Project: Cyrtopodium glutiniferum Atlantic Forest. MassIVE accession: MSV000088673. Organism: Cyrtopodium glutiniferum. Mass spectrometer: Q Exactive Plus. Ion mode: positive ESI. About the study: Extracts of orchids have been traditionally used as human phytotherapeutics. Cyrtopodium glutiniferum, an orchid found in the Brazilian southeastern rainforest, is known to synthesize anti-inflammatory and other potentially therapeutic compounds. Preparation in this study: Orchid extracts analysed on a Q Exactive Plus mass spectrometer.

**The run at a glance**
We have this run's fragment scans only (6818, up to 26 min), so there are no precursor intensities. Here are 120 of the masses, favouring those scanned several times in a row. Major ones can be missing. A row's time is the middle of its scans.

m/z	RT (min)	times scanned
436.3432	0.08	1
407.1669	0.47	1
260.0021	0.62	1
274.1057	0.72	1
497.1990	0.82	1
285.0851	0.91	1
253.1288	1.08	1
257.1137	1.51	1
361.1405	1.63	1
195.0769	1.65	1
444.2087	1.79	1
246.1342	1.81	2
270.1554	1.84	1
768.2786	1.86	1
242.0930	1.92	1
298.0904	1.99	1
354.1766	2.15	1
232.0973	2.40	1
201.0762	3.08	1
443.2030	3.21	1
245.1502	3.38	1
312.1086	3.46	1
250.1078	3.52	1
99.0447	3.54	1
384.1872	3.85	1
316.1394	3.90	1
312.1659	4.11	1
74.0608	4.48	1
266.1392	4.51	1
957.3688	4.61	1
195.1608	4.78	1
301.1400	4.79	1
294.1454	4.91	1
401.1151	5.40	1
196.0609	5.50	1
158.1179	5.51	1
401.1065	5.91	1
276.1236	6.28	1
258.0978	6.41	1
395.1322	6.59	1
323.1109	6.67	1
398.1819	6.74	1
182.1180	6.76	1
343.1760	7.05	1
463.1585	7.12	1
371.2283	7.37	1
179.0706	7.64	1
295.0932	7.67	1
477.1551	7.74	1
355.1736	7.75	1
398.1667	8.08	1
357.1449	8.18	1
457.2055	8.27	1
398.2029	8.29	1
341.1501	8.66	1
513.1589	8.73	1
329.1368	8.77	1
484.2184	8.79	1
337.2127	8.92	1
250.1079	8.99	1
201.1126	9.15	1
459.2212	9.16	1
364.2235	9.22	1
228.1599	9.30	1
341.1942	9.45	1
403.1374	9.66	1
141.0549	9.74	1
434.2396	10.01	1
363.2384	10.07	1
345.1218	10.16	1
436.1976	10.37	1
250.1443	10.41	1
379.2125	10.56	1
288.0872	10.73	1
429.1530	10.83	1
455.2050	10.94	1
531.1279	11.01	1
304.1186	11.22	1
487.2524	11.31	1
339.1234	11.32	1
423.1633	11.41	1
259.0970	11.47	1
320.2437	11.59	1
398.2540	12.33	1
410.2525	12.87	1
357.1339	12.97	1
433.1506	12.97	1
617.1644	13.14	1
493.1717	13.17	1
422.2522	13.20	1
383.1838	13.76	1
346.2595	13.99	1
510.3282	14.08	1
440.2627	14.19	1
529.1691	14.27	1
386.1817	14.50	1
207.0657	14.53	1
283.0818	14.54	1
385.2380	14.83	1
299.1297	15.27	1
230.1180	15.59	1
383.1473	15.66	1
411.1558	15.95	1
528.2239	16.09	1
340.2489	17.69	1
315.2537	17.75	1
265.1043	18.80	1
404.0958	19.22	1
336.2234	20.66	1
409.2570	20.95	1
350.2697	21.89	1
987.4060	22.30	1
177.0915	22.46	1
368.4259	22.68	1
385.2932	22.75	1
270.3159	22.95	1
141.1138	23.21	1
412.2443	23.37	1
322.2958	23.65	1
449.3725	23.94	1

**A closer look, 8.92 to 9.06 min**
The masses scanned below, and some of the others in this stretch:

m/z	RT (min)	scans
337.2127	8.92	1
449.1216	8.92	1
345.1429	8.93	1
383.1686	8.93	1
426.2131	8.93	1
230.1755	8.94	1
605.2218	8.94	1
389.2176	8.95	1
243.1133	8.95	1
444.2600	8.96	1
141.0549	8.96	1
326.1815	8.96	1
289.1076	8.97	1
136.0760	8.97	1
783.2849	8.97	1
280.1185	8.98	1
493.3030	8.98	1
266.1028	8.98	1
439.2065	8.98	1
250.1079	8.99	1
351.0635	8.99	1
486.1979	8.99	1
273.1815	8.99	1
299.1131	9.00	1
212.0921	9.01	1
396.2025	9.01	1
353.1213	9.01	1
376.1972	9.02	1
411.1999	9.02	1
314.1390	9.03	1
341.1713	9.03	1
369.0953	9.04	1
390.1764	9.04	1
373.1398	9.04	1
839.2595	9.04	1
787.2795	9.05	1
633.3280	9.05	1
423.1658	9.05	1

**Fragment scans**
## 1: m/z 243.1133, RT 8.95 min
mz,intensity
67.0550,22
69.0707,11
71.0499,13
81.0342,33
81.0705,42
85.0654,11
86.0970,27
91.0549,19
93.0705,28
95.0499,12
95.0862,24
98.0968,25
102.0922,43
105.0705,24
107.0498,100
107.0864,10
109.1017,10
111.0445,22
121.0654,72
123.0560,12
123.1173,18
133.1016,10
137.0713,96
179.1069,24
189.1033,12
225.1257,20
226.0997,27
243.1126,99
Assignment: Candidate ion formulas, none certain: C14H15N2O2+, score 0.65. Assuming C14H15N2O2+: assigned ions: 189.1033 C11H13N2O+, 137.0713 C7H9N2O+, 133.1016 C10H13+, 123.0560 C6H7N2O+, 121.0654 C8H9O+, 111.0445 C6H7O2+, 107.0864 C8H11+, 107.0498 C7H7O+, 105.0705 C8H9+, 95.0862 C7H11+, 95.0499 C6H7O+, 93.0705 C7H9+, 91.0549 C7H7+, 85.0654 C5H9O+, 81.0705 C6H9+, 81.0342 C5H5O+, 71.0499 C4H7O+, 69.0707 C5H9+, 67.0550 C5H7+.

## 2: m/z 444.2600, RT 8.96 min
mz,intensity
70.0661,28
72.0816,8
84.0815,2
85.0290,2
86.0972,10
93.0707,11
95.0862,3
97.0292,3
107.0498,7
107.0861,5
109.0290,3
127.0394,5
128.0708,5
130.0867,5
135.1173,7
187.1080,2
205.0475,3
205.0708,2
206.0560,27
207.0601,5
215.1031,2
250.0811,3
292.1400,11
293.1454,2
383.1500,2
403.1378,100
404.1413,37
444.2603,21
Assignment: Small ions: 135.1173 C10H15+, 107.0861 C8H11+, 107.0498 C7H7O+, 93.0707 C7H9+, 86.0972 C5H12N+, 72.0816 C4H10N+.

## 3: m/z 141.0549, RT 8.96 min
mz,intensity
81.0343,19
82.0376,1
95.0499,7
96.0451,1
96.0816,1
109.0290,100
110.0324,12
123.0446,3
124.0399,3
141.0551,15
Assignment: The ion is C7H9O3+. Estimated probability 1.00. Likely class: Phenols.
Peak formulas, by exact mass: 141.0551 C7H9O3+ precursor; 109.0290 C6H5O2+ loss of CH4O; 95.0499 C6H7O+ loss of CH2O2; 81.0343 C5H5O+ loss of C2H4O2

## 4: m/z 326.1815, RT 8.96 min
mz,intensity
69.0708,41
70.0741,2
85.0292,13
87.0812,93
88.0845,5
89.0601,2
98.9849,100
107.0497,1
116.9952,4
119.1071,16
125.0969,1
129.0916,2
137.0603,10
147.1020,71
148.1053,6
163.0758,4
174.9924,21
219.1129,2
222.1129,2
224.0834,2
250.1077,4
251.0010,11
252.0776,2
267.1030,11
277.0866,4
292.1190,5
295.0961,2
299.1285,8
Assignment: Likely formula C13H24O8 ([M+NH4]+, ion C13H28NO8+). Estimated probability 0.98.
Peak formulas, by exact mass: 147.1020 C7H15O3+; 137.0603 C8H9O2+; 119.1071 C6H15O2+; 87.0812 C5H11O+; 85.0292 C4H5O2+; 69.0708 C5H9+

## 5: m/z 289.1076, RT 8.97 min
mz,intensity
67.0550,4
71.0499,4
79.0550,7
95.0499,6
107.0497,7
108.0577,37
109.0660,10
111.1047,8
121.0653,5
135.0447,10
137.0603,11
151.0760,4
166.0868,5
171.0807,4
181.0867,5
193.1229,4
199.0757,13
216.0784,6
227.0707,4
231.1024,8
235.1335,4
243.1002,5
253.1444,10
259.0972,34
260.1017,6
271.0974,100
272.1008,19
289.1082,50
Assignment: Likely formula C16H16O5 ([M+H]+, ion C16H17O5+). Estimated probability 0.96.
Peak formulas, by exact mass: 289.1082 C16H17O5+ precursor; 271.0974 C16H15O4+ loss of H2O; 259.0972 C15H15O4+ loss of CH2O; 231.1024 C14H15O3+ loss of C2H2O2; 199.0757 C13H11O2+ loss of C3H6O3; 181.0867 C10H13O3+; 151.0760 C9H11O2+; 137.0603 C8H9O2+; 135.0447 C8H7O2+; 121.0653 C8H9O+; 109.0660 C7H9O+; 108.0577 C7H8O+•; 107.0497 C7H7O+; 95.0499 C6H7O+; 79.0550 C6H7+

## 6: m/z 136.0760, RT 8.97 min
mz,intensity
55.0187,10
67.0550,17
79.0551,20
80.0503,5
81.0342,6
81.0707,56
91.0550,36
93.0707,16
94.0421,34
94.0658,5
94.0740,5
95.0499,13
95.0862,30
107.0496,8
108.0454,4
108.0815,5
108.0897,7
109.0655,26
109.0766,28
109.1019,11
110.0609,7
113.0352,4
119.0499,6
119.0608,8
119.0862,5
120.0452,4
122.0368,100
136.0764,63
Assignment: The ion is C8H10NO+. Estimated probability 1.00.
Peak formulas, by exact mass: 136.0764 C8H10NO+ precursor; 119.0499 C8H7O+ loss of NH3; 110.0609 C6H8NO+ loss of C2H2; 109.0655 C7H9O+ loss of HCN; 108.0815 C7H10N+ loss of CO; 107.0496 C7H7O+ loss of CH3N; 95.0499 C6H7O+ loss of C2H3N; 94.0658 C6H8N+ loss of C2H2O; 94.0421 C6H6O+•; 93.0707 C7H9+ loss of HNCO; 91.0550 C7H7+ loss of CH3NO; 81.0707 C6H9+ loss of C2HNO; 81.0342 C5H5O+ loss of C3H5N; 80.0503 C5H6N+ loss of C3H4O; 79.0551 C6H7+ loss of C2H3NO; 67.0550 C5H7+ loss of C3H3NO; 55.0187 C3H3O+ loss of C5H7N

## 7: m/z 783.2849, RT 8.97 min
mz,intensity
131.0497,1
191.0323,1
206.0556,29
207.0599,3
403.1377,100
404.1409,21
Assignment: The ion is C38H48NaO16+. Estimated probability 0.96.
Peak formulas, by exact mass: 403.1377 C19H24NaO8+; 206.0556 C9H11NaO4+•

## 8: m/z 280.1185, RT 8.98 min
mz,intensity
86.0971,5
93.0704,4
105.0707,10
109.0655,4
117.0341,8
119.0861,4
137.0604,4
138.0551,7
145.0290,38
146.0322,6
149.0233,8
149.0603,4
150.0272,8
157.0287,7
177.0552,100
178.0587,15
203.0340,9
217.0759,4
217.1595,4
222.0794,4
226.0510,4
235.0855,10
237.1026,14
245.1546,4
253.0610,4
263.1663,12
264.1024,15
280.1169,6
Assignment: Ion formula probably C14H18NO5+. Estimated probability 0.70.
Peak formulas, by exact mass: 280.1169 C14H18NO5+ precursor; 235.0855 C12H13NO4+•; 177.0552 C10H9O3+; 149.0603 C9H9O2+; 149.0233 C8H5O3+; 145.0290 C9H5O2+; 138.0551 C7H8NO2+; 117.0341 C8H5O+; 105.0707 C8H9+; 93.0704 C7H9+; 86.0971 C5H12N+

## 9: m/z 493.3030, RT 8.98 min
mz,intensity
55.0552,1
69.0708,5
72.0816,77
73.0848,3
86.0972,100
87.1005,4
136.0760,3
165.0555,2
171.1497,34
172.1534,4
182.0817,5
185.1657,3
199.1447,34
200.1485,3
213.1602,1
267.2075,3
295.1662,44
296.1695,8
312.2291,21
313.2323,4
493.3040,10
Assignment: Likely formula C25H40N4O6 ([M+H]+, ion C25H41N4O6+). Estimated probability 1.00.
Peak formulas, by exact mass: 493.3040 C25H41N4O6+ precursor; 312.2291 C16H30N3O3+; 295.1662 C15H23N2O4+; 199.1447 C10H19N2O2+; 182.0817 C9H12NO3+; 171.1497 C9H19N2O+; 86.0972 C5H12N+; 72.0816 C4H10N+; 69.0708 C5H9+
Candidates for C25H40N4O6 [M+H]+, with the chance of each: CCC(C)C(NC(=O)C(NC(=O)C(N)C(C)C)C(C)C)C(=O)NC(Cc1ccc(O)cc1)C(=O)O (in silico), p=0.13; CC(C)CC(NC(=O)C(NC(=O)C(N)C(C)C)C(C)C)C(=O)NC(Cc1ccc(O)cc1)C(=O)O (in silico), p=0.04; something else, p=0.83

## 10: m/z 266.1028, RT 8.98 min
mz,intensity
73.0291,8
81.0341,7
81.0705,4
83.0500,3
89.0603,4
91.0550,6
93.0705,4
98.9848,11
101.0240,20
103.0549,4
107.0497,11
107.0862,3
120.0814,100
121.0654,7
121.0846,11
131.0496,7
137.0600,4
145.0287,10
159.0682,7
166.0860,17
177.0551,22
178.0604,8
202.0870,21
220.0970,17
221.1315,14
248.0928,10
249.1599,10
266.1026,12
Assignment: [M+H]+ of C13H15NO5, probably N-succinyl-phenylalanine, O=C(O)CCC(=O)NC(Cc1ccccc1)C(=O)O. Estimated probability 0.71. Likely class: Carboxylic acids and derivatives.
Peak formulas, by exact mass: 266.1026 C13H16NO5+ precursor; 248.0928 C13H14NO4+ loss of H2O; 220.0970 C12H14NO3+ loss of CH2O2; 202.0870 C12H12NO2+ loss of CH2O2 + H2O; 177.0551 C10H9O3+ loss of C3H7NO2; 145.0287 C9H5O2+; 137.0600 C8H9O2+; 131.0496 C9H7O+; 121.0654 C8H9O+; 120.0814 C8H10N+ phenylalanine immonium; 107.0497 C7H7O+; 103.0549 C8H7+; 101.0240 C4H5O3+ (piece *C(=O)CCC(=O)O); 91.0550 C7H7+ benzyl/tropylium; 81.0341 C5H5O+; 73.0291 C3H5O2+
Candidates for C13H15NO5 [M+H]+, with the chance of each: N-succinyl-phenylalanine, O=C(O)CCC(=O)NC(Cc1ccccc1)C(=O)O, p=0.71; something else, p=0.29

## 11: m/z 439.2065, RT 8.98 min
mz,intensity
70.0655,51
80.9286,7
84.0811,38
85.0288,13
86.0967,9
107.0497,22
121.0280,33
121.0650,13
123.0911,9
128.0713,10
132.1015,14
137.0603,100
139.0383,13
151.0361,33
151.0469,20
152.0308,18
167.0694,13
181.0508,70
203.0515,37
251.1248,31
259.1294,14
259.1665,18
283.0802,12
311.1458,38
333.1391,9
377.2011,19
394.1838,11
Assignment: Small ions: 137.0603 C8H9O2+, 128.0713 C6H10NO2+, 121.0650 C8H9O+, 107.0497 C7H7O+, 86.0967 C5H12N+, 85.0288 C4H5O2+, 84.0811 C5H10N+, 70.0655 C4H8N+. Commonly read as 84.0811 (lysine or pipecolate immonium), 70.0655 (proline immonium), though other structures fit.

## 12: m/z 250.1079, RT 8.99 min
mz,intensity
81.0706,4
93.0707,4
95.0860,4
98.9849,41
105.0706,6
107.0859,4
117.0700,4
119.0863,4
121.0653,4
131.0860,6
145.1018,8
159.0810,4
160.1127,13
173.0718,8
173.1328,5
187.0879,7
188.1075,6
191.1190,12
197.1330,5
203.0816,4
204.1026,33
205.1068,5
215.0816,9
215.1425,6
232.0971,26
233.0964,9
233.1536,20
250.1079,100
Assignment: Ion formula probably C13H16NO4+. Another ion of the same compound would help confirm this.

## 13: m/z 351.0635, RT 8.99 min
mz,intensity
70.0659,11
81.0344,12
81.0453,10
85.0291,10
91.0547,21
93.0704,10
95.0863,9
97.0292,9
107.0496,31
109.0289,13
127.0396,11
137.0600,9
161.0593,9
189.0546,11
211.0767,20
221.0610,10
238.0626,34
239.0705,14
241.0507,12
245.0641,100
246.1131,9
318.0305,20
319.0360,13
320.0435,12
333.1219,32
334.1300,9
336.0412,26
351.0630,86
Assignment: Small ions: 127.0396 C6H7O3+, 109.0289 C6H5O2+, 107.0496 C7H7O+, 97.0292 C5H5O2+, 95.0863 C7H11+, 93.0704 C7H9+, 91.0547 C7H7+, 85.0291 C4H5O2+, 81.0453 C4H5N2+, 70.0659 C4H8N+. Commonly read as 91.0547 (benzyl or tropylium), though other structures fit.

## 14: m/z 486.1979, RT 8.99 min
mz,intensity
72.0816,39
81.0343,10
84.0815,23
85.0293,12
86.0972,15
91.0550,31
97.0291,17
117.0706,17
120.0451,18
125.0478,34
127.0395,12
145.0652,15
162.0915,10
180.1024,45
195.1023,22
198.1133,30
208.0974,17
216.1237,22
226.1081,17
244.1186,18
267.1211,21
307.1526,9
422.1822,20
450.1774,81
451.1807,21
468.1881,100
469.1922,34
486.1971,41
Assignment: Likely formula C22H31NO11 ([M+H]+, ion C22H32NO11+). Estimated probability 0.93.
Peak formulas, by exact mass: 486.1971 C22H32NO11+ precursor; 468.1881 C22H30NO10+ loss of H2O; 450.1774 C22H28NO9+ loss of 2 H2O; 422.1822 C21H28NO8+ loss of CH2O2 + H2O; 244.1186 C11H18NO5+; 226.1081 C11H16NO4+; 216.1237 C10H18NO4+; 208.0974 C11H14NO3+; 198.1133 C10H16NO3+; 195.1023 C11H15O3+; 180.1024 C10H14NO2+; 162.0915 C10H12NO+; 145.0652 C10H9O+; 127.0395 C6H7O3+; 125.0478 C6H7NO2+•; 120.0451 C7H6NO+; 117.0706 C9H9+; 97.0291 C5H5O2+; 91.0550 C7H7+; 86.0972 C5H12N+; 85.0293 C4H5O2+; 84.0815 C5H10N+; 81.0343 C5H5O+; 72.0816 C4H10N+

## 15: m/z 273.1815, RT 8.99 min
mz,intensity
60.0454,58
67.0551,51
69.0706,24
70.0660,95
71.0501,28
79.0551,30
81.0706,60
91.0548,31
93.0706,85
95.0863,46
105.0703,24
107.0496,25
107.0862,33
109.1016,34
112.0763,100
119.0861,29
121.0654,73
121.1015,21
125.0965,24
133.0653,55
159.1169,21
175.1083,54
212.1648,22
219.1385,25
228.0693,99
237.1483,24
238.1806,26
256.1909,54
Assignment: Ion formula probably C13H25N2O4+. This spectrum alone may not be enough to confirm it. Estimated probability 0.53.
Peak formulas, by exact mass: 212.1648 C12H22NO2+ loss of CH3NO2; 175.1083 C7H15N2O3+ loss of C6H10O; 159.1169 C12H15+; 133.0653 C9H9O+; 125.0965 C8H13O+; 121.1015 C9H13+; 121.0654 C8H9O+; 119.0861 C9H11+; 112.0763 C6H10NO+; 109.1016 C8H13+; 107.0862 C8H11+; 107.0496 C7H7O+; 105.0703 C8H9+; 95.0863 C7H11+; 93.0706 C7H9+; 91.0548 C7H7+; 81.0706 C6H9+; 79.0551 C6H7+; 71.0501 C4H7O+; 70.0660 C4H8N+; 69.0706 C5H9+; 67.0551 C5H7+; 60.0454 C2H6NO+

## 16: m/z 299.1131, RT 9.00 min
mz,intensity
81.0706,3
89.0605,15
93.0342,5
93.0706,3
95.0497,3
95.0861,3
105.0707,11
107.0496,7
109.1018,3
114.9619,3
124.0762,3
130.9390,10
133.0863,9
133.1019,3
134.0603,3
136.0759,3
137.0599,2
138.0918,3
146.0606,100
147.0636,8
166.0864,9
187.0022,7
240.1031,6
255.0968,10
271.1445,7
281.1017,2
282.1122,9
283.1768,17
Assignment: Ion formula probably C14H19O7+. This spectrum alone may not be enough to confirm it. Some main peaks are unassigned, so the spectrum may be mixed.

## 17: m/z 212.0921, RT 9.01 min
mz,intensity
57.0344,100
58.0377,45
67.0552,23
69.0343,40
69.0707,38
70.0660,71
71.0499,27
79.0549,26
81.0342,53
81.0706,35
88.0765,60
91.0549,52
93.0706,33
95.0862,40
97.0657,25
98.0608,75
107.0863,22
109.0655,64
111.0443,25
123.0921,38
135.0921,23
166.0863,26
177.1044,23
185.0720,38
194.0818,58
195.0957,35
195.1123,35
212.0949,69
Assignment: Mass differences fit H2O to 194.0818, CH2O2 to 166.0863. Small ions: 135.0921 C8H11N2+, 111.0443 C6H7O2+, 109.0655 C7H9O+, 107.0863 C8H11+, 98.0608 C5H8NO+, 97.0657 C6H9O+, 95.0862 C7H11+, 93.0706 C7H9+, 91.0549 C7H7+, 88.0765 C4H10NO+, 81.0706 C6H9+, 81.0342 C5H5O+, 79.0549 C6H7+, 71.0499 C4H7O+, 70.0660 C4H8N+, 69.0343 C4H5O+. Commonly read as 91.0549 (benzyl or tropylium), 70.0660 (proline immonium), though other structures fit.

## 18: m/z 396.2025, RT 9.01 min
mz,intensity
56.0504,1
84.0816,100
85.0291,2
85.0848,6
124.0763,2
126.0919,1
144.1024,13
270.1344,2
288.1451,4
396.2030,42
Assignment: Ion formula probably C20H30NO7+. Estimated probability 0.72.
Peak formulas, by exact mass: 396.2030 C20H30NO7+ precursor; 288.1451 C13H22NO6+; 144.1024 C7H14NO2+; 84.0816 C5H10N+

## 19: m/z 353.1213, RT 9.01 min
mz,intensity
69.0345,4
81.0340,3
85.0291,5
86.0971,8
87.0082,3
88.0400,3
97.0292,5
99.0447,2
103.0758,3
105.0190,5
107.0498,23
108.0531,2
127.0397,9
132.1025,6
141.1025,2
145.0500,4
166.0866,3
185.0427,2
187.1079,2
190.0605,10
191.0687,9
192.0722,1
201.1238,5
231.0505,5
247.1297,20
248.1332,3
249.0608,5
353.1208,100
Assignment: Mass differences fit C6H10O5 to 191.0687. Small ions: 132.1025 C6H14NO2+, 127.0397 C6H7O3+, 107.0498 C7H7O+, 105.0190 C3H5O4+, 103.0758 C5H11O2+, 99.0447 C5H7O2+, 97.0292 C5H5O2+, 88.0400 C3H6NO2+, 87.0082 C3H3O3+, 86.0971 C5H12N+, 85.0291 C4H5O2+, 81.0340 C5H5O+. Commonly read as 86.0971 (leucine or isoleucine immonium), though other structures fit.

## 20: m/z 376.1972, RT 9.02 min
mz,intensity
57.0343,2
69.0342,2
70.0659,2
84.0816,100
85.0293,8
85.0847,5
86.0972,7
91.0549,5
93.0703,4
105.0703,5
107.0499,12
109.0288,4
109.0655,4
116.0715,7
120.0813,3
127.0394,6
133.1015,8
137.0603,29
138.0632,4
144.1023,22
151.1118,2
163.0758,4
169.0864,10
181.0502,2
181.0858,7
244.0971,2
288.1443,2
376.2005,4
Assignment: Ion formula probably C17H30NO8+. Estimated probability 0.81.
Peak formulas, by exact mass: 376.2005 C17H30NO8+ precursor; 169.0864 C9H13O3+; 137.0603 C8H9O2+; 133.1015 C10H13+; 127.0394 C6H7O3+; 109.0288 C6H5O2+; 107.0499 C7H7O+; 105.0703 C8H9+; 91.0549 C7H7+; 85.0293 C4H5O2+

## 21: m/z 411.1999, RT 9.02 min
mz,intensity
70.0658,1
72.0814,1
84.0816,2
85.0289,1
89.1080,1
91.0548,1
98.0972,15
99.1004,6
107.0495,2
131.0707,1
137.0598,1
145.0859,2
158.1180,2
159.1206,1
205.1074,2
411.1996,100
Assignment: Small ions: 158.1180 C8H16NO2+, 107.0495 C7H7O+, 98.0972 C6H12N+, 91.0548 C7H7+, 89.1080 C4H13N2+, 85.0289 C4H5O2+, 84.0816 C5H10N+, 72.0814 C4H10N+, 70.0658 C4H8N+.

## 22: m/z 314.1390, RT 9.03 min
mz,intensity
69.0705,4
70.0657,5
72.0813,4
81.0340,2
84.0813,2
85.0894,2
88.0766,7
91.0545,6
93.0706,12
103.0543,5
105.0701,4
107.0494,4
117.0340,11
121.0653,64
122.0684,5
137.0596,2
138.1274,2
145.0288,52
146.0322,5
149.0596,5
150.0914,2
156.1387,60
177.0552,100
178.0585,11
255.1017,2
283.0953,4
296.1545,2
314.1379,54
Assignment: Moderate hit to feruloyltyramine, COc1cc(C=CC(=O)NCCc2ccc(O)cc2)ccc1O; C18H19NO4 as [M+H]+. The formula is firmer than the structure.
Peak formulas, by exact mass: 314.1379 C18H20NO4+ precursor; 177.0552 C10H9O3+; 149.0596 C9H9O2+; 145.0288 C9H5O2+; 121.0653 C8H9O+; 117.0340 C8H5O+; 103.0543 C8H7+; 93.0706 C7H9+; 91.0545 C7H7+

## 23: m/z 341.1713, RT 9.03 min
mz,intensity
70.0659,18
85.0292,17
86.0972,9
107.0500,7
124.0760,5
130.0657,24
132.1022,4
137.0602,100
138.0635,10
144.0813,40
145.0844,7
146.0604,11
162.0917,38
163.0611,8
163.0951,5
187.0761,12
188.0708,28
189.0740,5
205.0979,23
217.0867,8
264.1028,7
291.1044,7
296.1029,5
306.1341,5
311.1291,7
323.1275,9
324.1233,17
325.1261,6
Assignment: Likely formula C16H21NO6 ([M+NH4]+, ion C16H25N2O6+). Estimated probability 0.96.
Peak formulas, by exact mass: 217.0867 C13H13O3+; 205.0979 C11H13N2O2+; 187.0761 C12H11O2+; 163.0611 C6H11O5+; 162.0917 C10H12NO+; 146.0604 C9H8NO+; 144.0813 C10H10N+; 137.0602 C8H9O2+; 132.1022 C6H14NO2+; 130.0657 C9H8N+; 124.0760 C7H10NO+; 107.0500 C7H7O+; 86.0972 C5H12N+; 85.0292 C4H5O2+; 70.0659 C4H8N+
Candidates for C16H21NO6 [M+NH4]+, with the chance of each: OCC1OC(OCCc2c[nH]c3ccccc23)C(O)C(O)C1O, p=0.10; OCCc1cn(C2OC(CO)C(O)C(O)C2O)c2ccccc12 (in silico), p=0.03; something else, p=0.87

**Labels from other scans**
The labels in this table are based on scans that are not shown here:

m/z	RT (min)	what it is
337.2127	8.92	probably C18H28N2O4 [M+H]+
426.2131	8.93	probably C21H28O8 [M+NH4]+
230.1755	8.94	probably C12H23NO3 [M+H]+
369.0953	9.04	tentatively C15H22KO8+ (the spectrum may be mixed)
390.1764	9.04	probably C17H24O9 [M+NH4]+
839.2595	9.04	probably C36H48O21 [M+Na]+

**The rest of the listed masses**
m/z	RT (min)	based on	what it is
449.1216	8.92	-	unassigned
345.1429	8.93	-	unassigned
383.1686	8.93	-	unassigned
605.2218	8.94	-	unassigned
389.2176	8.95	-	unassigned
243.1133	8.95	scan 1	unassigned
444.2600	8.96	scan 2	unassigned
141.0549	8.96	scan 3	C7H9O3+
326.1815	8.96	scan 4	probably C13H24O8 [M+NH4]+
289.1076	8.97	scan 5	probably C16H16O5 [M+H]+
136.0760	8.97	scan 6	C8H10NO+
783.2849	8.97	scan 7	C38H48NaO16+
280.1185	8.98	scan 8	tentatively C14H18NO5+
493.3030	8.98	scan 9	probably C25H40N4O6 [M+H]+
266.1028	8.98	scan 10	likely N-succinyl-phenylalanine, C13H15NO5 [M+H]+
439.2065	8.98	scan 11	unassigned
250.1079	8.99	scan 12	tentatively C13H16NO4+
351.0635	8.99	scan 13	unassigned
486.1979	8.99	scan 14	probably C22H31NO11 [M+H]+
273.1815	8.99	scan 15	tentatively C13H25N2O4+
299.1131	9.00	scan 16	tentatively C14H19O7+ (the spectrum may be mixed)
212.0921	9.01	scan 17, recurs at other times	unassigned (perhaps background, or a peak's tail)
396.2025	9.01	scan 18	tentatively C20H30NO7+
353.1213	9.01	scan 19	unassigned
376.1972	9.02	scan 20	tentatively C17H30NO8+
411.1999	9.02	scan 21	unassigned
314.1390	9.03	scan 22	tentatively feruloyltyramine or an isomer, C18H19NO4 [M+H]+
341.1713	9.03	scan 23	probably C16H21NO6 [M+NH4]+
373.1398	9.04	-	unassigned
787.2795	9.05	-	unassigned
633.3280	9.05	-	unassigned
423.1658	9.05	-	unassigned